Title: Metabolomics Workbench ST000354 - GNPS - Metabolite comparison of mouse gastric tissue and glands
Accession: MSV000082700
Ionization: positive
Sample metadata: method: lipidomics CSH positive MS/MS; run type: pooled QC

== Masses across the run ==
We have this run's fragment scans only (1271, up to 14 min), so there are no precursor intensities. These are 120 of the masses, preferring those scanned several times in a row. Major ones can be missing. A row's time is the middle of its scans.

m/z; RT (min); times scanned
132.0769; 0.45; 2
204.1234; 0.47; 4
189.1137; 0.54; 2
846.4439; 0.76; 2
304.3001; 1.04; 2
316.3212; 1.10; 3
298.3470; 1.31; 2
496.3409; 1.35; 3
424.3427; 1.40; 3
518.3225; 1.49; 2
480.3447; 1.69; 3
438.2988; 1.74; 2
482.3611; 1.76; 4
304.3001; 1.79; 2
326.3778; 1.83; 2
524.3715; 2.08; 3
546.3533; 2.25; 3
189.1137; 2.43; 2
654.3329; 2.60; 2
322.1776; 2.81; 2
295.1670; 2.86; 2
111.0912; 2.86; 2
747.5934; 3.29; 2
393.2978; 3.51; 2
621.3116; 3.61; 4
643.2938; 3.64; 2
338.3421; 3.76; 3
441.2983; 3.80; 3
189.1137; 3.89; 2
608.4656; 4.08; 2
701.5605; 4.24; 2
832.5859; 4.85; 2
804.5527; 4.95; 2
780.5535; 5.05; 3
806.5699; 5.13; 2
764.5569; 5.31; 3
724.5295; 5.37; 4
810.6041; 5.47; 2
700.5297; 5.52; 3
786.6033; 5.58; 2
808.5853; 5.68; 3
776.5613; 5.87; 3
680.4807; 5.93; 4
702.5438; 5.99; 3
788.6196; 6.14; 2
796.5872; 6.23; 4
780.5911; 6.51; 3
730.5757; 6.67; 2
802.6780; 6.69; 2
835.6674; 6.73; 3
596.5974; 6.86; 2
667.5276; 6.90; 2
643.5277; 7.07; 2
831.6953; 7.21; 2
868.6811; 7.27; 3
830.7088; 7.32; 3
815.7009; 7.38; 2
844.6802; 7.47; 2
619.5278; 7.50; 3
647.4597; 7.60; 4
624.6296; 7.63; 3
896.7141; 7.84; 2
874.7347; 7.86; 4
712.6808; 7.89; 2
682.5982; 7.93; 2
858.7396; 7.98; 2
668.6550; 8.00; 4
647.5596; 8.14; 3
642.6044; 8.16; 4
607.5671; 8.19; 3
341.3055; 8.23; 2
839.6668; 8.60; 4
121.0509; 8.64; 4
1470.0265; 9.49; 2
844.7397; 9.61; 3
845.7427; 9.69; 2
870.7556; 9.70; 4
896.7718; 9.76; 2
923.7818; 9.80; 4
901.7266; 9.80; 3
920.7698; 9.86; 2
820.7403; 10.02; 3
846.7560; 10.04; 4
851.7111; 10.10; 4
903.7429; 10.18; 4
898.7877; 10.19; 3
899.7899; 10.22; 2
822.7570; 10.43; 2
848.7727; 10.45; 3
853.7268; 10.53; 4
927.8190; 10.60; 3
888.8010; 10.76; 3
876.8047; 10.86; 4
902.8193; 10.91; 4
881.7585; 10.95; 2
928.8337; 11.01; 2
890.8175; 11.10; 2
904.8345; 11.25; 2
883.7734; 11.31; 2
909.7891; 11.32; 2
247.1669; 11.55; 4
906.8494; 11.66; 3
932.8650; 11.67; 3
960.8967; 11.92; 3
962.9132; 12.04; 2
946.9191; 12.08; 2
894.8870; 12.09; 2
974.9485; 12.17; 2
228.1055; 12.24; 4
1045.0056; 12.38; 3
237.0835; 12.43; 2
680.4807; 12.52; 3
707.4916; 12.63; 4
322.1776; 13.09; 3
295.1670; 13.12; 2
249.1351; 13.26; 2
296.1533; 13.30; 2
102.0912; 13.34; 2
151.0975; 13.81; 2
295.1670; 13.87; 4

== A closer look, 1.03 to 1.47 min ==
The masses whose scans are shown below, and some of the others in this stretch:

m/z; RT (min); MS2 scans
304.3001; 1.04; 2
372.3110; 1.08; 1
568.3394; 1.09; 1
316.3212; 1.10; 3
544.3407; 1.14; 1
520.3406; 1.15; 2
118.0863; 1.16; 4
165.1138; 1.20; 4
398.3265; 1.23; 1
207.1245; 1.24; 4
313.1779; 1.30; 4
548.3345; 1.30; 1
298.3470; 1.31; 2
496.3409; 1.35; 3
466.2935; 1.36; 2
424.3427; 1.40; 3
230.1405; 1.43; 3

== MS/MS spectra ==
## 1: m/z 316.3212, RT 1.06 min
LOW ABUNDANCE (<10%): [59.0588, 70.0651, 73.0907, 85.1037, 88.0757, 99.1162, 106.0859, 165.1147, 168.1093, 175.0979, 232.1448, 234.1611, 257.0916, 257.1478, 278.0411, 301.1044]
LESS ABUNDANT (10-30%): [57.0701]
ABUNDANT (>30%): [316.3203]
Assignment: Ion C19H42NO2+, likely [M+H]+ of C19H41NO2; structure open.
Fragment ions:
m/z 316.3203 C19H42NO2+ precursor
m/z 106.0859 C4H12NO2+
m/z 99.1162 C7H15+
m/z 88.0757 C4H10NO+
m/z 70.0651 C4H8N+
m/z 57.0701 C4H9+
Possible structures (probability):
2-[2-hydroxyethyl(pentadecyl)amino]ethanol, CCCCCCCCCCCCCCCN(CCO)CCO as [M+H]+: 0.18
Methyl stearate, CCCCCCCCCCCCCCCCCC(=O)OC as [M+NH4]+: 0.12
FA 19:0, CCCCCCCCCCCCCCCCCCC(=O)O as [M+NH4]+: 0.11
none of these: 0.59

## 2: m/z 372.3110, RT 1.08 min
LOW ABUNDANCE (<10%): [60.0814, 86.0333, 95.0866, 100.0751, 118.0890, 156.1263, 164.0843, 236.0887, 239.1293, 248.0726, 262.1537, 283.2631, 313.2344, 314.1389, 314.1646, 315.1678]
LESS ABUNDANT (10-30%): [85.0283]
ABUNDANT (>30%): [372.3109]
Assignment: Composition C21H42NO4+; not identified further.

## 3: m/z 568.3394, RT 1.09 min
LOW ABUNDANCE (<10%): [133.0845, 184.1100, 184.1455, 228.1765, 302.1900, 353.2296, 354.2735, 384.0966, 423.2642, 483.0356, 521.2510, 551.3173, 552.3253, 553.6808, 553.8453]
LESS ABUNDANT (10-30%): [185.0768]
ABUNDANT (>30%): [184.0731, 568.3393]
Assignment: Ranked ion formulas (unconfirmed): C32H46N3O6+, score 0.22. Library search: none.

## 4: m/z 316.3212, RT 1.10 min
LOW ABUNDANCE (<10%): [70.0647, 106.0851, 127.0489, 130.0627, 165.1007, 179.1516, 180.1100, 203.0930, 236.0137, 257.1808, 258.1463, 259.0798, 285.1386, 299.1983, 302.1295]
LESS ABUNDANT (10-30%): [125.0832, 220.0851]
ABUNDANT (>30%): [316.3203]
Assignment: Best ion formula, uncertain: C19H42NO2+. This scan alone may not settle the call.

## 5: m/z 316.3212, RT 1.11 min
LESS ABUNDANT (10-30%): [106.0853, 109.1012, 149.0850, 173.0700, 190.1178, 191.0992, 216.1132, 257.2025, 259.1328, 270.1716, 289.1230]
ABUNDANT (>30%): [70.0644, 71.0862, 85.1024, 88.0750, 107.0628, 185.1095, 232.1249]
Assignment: Best ion formula, uncertain: C19H42NO2+. Some main peaks are unassigned, so the spectrum may be mixed.

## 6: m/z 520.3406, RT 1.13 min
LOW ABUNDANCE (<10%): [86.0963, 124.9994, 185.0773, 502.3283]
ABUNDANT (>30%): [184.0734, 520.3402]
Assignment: Probably LPC 18:2, C26H50NO7P, as [M+H]+.
Fragment ions:
m/z 520.3402 C26H51NO7P+ precursor
m/z 184.0734 C5H15NO4P+

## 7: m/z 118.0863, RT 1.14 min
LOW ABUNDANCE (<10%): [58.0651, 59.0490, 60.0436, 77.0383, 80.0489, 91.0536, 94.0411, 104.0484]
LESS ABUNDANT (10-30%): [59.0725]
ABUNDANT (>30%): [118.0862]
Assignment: Composition C5H12NO2+; not identified further.
Fragment ions:
m/z 118.0862 C5H12NO2+ precursor
m/z 60.0436 C2H6NO+ loss of C3H6O
m/z 59.0490 C3H7O+ loss of C2H5NO
m/z 58.0651 C3H8N+ loss of C2H4O2
Possible structures for C5H12NO2 [M]+ (probability):
methoxycarbonyl(trimethyl)azanium, COC(=O)[N+](C)(C)C: 0.25
C[N+](C)(C)COC=O (in silico): 0.04
none of these: 0.71

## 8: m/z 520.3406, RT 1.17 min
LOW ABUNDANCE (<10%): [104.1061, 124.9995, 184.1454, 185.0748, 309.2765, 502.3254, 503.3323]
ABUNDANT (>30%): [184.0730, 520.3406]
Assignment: Ion C26H51NO7P+, likely [M+H]+ of C26H50NO7P; structure open. Likely class: Glycerophospholipids.
Fragment ions:
m/z 520.3406 C26H51NO7P+ precursor
m/z 184.0730 C5H15NO4P+
m/z 124.9995 C2H6O4P+

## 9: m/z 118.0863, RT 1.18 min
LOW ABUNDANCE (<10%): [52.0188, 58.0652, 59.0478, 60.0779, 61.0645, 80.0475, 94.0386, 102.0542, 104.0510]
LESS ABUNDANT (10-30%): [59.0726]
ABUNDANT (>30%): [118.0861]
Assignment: Composition C5H12NO2+; not identified further.
Fragment ions:
m/z 118.0861 C5H12NO2+ precursor
m/z 102.0542 C4H8NO2+ loss of CH4
m/z 58.0652 C3H8N+ loss of C2H4O2
m/z 52.0188 C3H2N+
Possible structures for C5H12NO2 [M]+ (probability):
methoxycarbonyl(trimethyl)azanium, COC(=O)[N+](C)(C)C: 0.24
C[N+](C)(C)COC=O (in silico): 0.04
none of these: 0.72

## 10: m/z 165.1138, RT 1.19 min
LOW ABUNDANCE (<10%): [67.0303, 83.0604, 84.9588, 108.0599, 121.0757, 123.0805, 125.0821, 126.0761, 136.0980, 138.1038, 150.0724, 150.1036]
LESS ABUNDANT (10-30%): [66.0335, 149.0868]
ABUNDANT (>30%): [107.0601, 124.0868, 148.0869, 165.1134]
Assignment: Composition C8H13N4+; not identified further.
Fragment ions:
m/z 165.1134 C8H13N4+ precursor
m/z 148.0869 C8H10N3+ loss of NH3
m/z 125.0821 C5H9N4+ loss of C3H4
m/z 124.0868 C6H10N3+ loss of C2H3N
m/z 121.0757 C7H9N2+ loss of CH4N2
m/z 107.0601 C6H7N2+ loss of C2H6N2
m/z 83.0604 C4H7N2+ loss of C4H6N2
m/z 66.0335 C4H4N+ loss of C4H9N3

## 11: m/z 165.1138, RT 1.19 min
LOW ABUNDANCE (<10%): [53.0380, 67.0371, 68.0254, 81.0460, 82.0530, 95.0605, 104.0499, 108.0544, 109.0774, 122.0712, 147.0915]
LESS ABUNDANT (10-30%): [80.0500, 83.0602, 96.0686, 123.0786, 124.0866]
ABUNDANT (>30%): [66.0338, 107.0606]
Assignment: Composition C8H13N4+; not identified further.
Fragment ions:
m/z 124.0866 C6H10N3+ loss of C2H3N
m/z 123.0786 C6H9N3+•
m/z 107.0606 C6H7N2+ loss of C2H6N2
m/z 83.0602 C4H7N2+ loss of C4H6N2
m/z 80.0500 C5H6N+ loss of C3H7N3
m/z 66.0338 C4H4N+ loss of C4H9N3

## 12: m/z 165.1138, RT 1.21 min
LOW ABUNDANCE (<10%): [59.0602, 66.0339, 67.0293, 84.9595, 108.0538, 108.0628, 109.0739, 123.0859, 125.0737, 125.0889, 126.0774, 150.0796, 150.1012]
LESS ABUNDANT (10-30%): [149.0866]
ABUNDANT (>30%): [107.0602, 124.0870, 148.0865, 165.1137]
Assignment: Composition C8H13N4+; not identified further.
Fragment ions:
m/z 165.1137 C8H13N4+ precursor
m/z 148.0865 C8H10N3+ loss of NH3
m/z 124.0870 C6H10N3+ loss of C2H3N
m/z 107.0602 C6H7N2+ loss of C2H6N2
m/z 67.0293 C3H3N2+ loss of C5H10N2
m/z 66.0339 C4H4N+ loss of C4H9N3
m/z 59.0602 C2H7N2+

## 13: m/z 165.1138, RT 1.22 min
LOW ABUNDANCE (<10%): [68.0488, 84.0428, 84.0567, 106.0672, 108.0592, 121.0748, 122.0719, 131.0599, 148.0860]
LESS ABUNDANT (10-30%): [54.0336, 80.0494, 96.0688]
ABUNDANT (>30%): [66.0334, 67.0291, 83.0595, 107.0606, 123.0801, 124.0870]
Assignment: Composition C8H13N4+; not identified further.
Fragment ions:
m/z 148.0860 C8H10N3+ loss of NH3
m/z 124.0870 C6H10N3+ loss of C2H3N
m/z 122.0719 C6H8N3+ loss of C2H5N
m/z 121.0748 C7H9N2+ loss of CH4N2
m/z 107.0606 C6H7N2+ loss of C2H6N2
m/z 83.0595 C4H7N2+ loss of C4H6N2
m/z 80.0494 C5H6N+ loss of C3H7N3
m/z 68.0488 C4H6N+ loss of C4H7N3
m/z 67.0291 C3H3N2+ loss of C5H10N2
m/z 66.0334 C4H4N+ loss of C4H9N3
m/z 54.0336 C3H4N+

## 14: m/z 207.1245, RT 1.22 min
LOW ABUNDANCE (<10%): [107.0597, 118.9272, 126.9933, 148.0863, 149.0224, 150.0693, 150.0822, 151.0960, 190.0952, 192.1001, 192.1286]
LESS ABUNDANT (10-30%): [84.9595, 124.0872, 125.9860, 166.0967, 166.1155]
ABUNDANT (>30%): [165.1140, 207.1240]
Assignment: Ion C10H15N4O+, likely [M+H]+ of C10H14N4O; structure open.
Fragment ions:
m/z 207.1240 C10H15N4O+ precursor
m/z 166.0967 C8H12N3O+ loss of C2H3N
m/z 165.1140 C8H13N4+ loss of C2H2O
m/z 148.0863 C8H10N3+ loss of C2H5NO
m/z 124.0872 C6H10N3+ loss of C4H5NO
m/z 107.0597 C6H7N2+

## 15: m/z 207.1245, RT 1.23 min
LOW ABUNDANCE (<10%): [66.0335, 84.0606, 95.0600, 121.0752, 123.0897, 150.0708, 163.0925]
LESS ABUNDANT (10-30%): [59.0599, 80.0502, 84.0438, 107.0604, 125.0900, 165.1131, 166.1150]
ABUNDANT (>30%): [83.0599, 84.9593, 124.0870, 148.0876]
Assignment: Composition C10H15N4O+; not identified further.
Fragment ions:
m/z 165.1131 C8H13N4+ loss of C2H2O
m/z 124.0870 C6H10N3+ loss of C4H5NO
m/z 121.0752 C7H9N2+ loss of C3H6N2O
m/z 107.0604 C6H7N2+
m/z 95.0600 C5H7N2+
m/z 84.0438 C4H6NO+
m/z 83.0599 C4H7N2+
m/z 80.0502 C5H6N+
m/z 66.0335 C4H4N+
m/z 59.0599 C2H7N2+

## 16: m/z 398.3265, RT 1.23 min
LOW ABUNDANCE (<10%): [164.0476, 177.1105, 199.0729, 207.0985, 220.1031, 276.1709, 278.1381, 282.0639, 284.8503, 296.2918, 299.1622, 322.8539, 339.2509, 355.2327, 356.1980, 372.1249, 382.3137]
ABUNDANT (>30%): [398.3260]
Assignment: Neutral losses: C3H9N to 339.2509. No formula scored well. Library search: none.

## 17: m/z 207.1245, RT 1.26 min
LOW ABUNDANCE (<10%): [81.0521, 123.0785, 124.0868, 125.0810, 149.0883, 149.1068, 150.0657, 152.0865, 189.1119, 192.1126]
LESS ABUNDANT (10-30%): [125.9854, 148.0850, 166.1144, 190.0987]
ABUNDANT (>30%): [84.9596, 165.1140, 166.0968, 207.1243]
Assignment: Composition C10H15N4O+; not identified further.
Fragment ions:
m/z 207.1243 C10H15N4O+ precursor
m/z 166.0968 C8H12N3O+ loss of C2H3N
m/z 165.1140 C8H13N4+ loss of C2H2O
m/z 150.0657 C7H8N3O+ loss of C3H7N
m/z 149.1068 C9H13N2+ loss of CH2N2O
m/z 125.0810 C5H9N4+ loss of C5H6O
m/z 124.0868 C6H10N3+ loss of C4H5NO

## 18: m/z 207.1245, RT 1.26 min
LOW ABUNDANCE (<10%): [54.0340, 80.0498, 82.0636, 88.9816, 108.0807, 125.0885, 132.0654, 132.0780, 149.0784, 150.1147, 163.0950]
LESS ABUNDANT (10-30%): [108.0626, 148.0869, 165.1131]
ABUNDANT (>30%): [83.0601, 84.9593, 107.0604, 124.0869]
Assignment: Composition C10H15N4O+; not identified further.
Fragment ions:
m/z 165.1131 C8H13N4+ loss of C2H2O
m/z 148.0869 C8H10N3+ loss of C2H5NO
m/z 124.0869 C6H10N3+ loss of C4H5NO
m/z 108.0807 C7H10N+ loss of C3H5N3O
m/z 107.0604 C6H7N2+
m/z 83.0601 C4H7N2+
m/z 80.0498 C5H6N+
m/z 54.0340 C3H4N+

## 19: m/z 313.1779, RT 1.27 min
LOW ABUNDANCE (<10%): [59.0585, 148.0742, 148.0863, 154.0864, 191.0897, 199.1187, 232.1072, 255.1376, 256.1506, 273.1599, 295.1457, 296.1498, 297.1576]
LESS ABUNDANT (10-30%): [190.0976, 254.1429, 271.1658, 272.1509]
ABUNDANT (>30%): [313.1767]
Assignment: Neutral losses: NH3 to 296.1498, C2H2O to 271.1658. Small ions: 154.0864 C8H12NO2+, 148.0863 C8H10N3+. No formula scored well. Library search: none.

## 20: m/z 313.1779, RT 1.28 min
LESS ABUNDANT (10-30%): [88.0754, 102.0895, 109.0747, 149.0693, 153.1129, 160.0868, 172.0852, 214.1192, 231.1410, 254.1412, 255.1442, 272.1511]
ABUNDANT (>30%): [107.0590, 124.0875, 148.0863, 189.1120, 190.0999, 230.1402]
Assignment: Small ions: 160.0868 C9H10N3+, 153.1129 C7H13N4+, 148.0863 C8H10N3+, 88.0754 C4H10NO+. Ranked ion formulas (unconfirmed): C16H21N6O+, score 0.09. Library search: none.

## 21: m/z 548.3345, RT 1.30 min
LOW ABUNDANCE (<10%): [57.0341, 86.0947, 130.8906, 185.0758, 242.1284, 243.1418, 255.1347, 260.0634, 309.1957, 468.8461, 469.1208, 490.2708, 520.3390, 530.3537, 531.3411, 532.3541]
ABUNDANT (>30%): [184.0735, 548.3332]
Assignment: Best ion formula, uncertain: C27H51NO8P+.
Fragment ions:
m/z 548.3332 C27H51NO8P+ precursor
m/z 184.0735 C5H15NO4P+
m/z 57.0341 C3H5O+

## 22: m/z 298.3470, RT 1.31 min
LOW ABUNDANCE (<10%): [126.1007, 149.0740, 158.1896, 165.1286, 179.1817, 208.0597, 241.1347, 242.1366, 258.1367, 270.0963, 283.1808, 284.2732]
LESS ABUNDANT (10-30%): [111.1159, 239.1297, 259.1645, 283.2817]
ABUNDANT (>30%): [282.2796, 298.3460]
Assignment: Small ions: 158.1896 C10H24N+. No formula scored well. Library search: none.

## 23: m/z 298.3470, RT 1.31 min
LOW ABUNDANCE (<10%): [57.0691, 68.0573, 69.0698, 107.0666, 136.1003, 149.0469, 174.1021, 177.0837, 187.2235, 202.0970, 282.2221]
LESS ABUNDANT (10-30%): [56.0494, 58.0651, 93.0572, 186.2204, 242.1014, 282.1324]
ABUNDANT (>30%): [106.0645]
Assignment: Best ion formula, uncertain: C20H44N+.

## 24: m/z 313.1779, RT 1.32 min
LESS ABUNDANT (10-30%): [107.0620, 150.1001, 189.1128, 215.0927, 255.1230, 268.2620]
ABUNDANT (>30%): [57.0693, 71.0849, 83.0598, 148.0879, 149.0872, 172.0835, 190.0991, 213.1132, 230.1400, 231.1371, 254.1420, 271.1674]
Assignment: Small ions: 83.0598 C4H7N2+, 71.0849 C5H11+, 57.0693 C4H9+. No formula scored well. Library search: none.

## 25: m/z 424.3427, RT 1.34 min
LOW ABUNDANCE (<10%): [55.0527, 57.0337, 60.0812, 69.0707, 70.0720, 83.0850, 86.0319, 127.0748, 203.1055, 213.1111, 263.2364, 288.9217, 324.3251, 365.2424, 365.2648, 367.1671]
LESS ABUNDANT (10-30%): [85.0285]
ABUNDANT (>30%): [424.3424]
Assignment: Composition C25H46NO4+; not identified further.
Fragment ions:
m/z 424.3424 C25H46NO4+ precursor
m/z 263.2364 C18H31O+
m/z 213.1111 C11H17O4+
m/z 85.0285 C4H5O2+
m/z 83.0850 C6H11+
m/z 69.0707 C5H9+
m/z 60.0812 C3H10N+
m/z 57.0337 C3H5O+

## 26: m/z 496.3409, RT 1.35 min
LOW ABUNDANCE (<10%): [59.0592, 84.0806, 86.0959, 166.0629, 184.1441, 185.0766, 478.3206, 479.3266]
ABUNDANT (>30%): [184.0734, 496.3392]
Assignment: Composition C24H51NO7P+; not identified further.
Fragment ions:
m/z 496.3392 C24H51NO7P+ precursor
m/z 184.0734 C5H15NO4P+

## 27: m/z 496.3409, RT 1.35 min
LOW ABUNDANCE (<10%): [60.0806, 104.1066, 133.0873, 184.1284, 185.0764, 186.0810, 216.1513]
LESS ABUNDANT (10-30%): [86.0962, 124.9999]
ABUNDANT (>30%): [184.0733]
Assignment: lysophosphatidylcholine; LPC 16:0; C24H50NO7P; [M+H]+.
Fragment ions:
m/z 184.0733 C5H15NO4P+
m/z 124.9999 C2H6O4P+
m/z 86.0962 C5H12N+

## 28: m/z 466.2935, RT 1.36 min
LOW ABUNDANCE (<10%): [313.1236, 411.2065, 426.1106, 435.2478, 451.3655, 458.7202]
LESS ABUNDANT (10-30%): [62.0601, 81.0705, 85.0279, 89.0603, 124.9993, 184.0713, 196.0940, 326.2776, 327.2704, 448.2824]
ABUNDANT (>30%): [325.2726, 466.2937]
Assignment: Composition C22H45NO7P+; not identified further.
Fragment ions:
m/z 466.2937 C22H45NO7P+ precursor
m/z 448.2824 C22H43NO6P+ loss of H2O
m/z 325.2726 C20H37O3+
m/z 124.9993 C2H6O4P+
m/z 89.0603 C4H9O2+
m/z 85.0279 C4H5O2+
m/z 81.0705 C6H9+
m/z 62.0601 C2H8NO+

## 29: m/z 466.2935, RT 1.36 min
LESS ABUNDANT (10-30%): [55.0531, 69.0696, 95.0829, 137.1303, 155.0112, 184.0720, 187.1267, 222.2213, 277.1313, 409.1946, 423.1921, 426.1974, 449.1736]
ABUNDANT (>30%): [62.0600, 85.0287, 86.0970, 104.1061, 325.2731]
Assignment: Best ion formula, uncertain: C22H45NO7P+.
Fragment ions:
m/z 325.2731 C20H37O3+
m/z 222.2213 C15H28N+
m/z 184.0720 C5H15NO4P+
m/z 104.1061 C5H14NO+
m/z 86.0970 C5H12N+
m/z 85.0287 C4H5O2+
m/z 69.0696 C5H9+
m/z 62.0600 C2H8NO+

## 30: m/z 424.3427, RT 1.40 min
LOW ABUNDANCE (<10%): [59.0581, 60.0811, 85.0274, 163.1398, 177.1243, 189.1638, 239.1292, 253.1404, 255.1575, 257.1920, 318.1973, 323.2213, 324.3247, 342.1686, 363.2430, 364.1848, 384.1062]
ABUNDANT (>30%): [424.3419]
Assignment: Best ion formula, uncertain: C25H46NO4+.
Fragment ions:
m/z 424.3419 C25H46NO4+ precursor
m/z 324.3247 C21H42NO+
m/z 323.2213 C19H31O4+
m/z 255.1575 C14H23O4+
m/z 189.1638 C14H21+
m/z 85.0274 C4H5O2+
m/z 60.0811 C3H10N+

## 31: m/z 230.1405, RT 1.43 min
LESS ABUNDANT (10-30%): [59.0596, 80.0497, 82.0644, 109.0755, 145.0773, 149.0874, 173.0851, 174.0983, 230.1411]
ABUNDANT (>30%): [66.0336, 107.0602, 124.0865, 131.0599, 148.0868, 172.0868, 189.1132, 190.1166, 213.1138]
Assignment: Best ion formula, uncertain: C12H16N5+.
Fragment ions:
m/z 230.1411 C12H16N5+ precursor
m/z 213.1138 C12H13N4+ loss of NH3
m/z 189.1132 C10H13N4+ loss of C2H3N
m/z 172.0868 C10H10N3+ loss of C2H6N2
m/z 148.0868 C8H10N3+ loss of C4H6N2
m/z 131.0599 C8H7N2+ loss of C4H9N3
m/z 124.0865 C6H10N3+
m/z 109.0755 C6H9N2+
m/z 107.0602 C6H7N2+
m/z 82.0644 C5H8N+
m/z 80.0497 C5H6N+
m/z 66.0336 C4H4N+
m/z 59.0596 C2H7N2+

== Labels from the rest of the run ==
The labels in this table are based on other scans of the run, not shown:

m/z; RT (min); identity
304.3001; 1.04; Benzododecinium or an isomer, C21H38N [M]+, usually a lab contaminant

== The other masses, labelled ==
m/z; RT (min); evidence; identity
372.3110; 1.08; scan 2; probably C21H42NO4+
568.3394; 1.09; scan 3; unassigned
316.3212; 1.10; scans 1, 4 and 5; probably C19H41NO2 [M+H]+
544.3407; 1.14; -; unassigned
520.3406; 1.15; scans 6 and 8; likely LPC 18:2, C26H50NO7P [M+H]+
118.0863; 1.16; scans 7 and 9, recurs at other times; C5H12NO2+ (perhaps background, or a peak's tail)
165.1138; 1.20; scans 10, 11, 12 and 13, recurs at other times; C8H13N4+ (perhaps background, or a peak's tail)
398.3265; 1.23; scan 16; unassigned
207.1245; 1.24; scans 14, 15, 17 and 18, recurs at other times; probably C10H14N4O [M+H]+ (perhaps background, or a peak's tail)
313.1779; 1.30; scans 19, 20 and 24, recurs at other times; unassigned (perhaps background, or a peak's tail)
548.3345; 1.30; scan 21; tentatively C27H51NO8P+
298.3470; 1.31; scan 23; tentatively C20H44N+
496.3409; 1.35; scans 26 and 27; LPC 16:0, C24H50NO7P [M+H]+
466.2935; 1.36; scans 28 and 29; C22H45NO7P+
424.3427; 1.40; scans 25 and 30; C25H46NO4+
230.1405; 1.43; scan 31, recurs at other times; tentatively C12H16N5+ (perhaps background, or a peak's tail)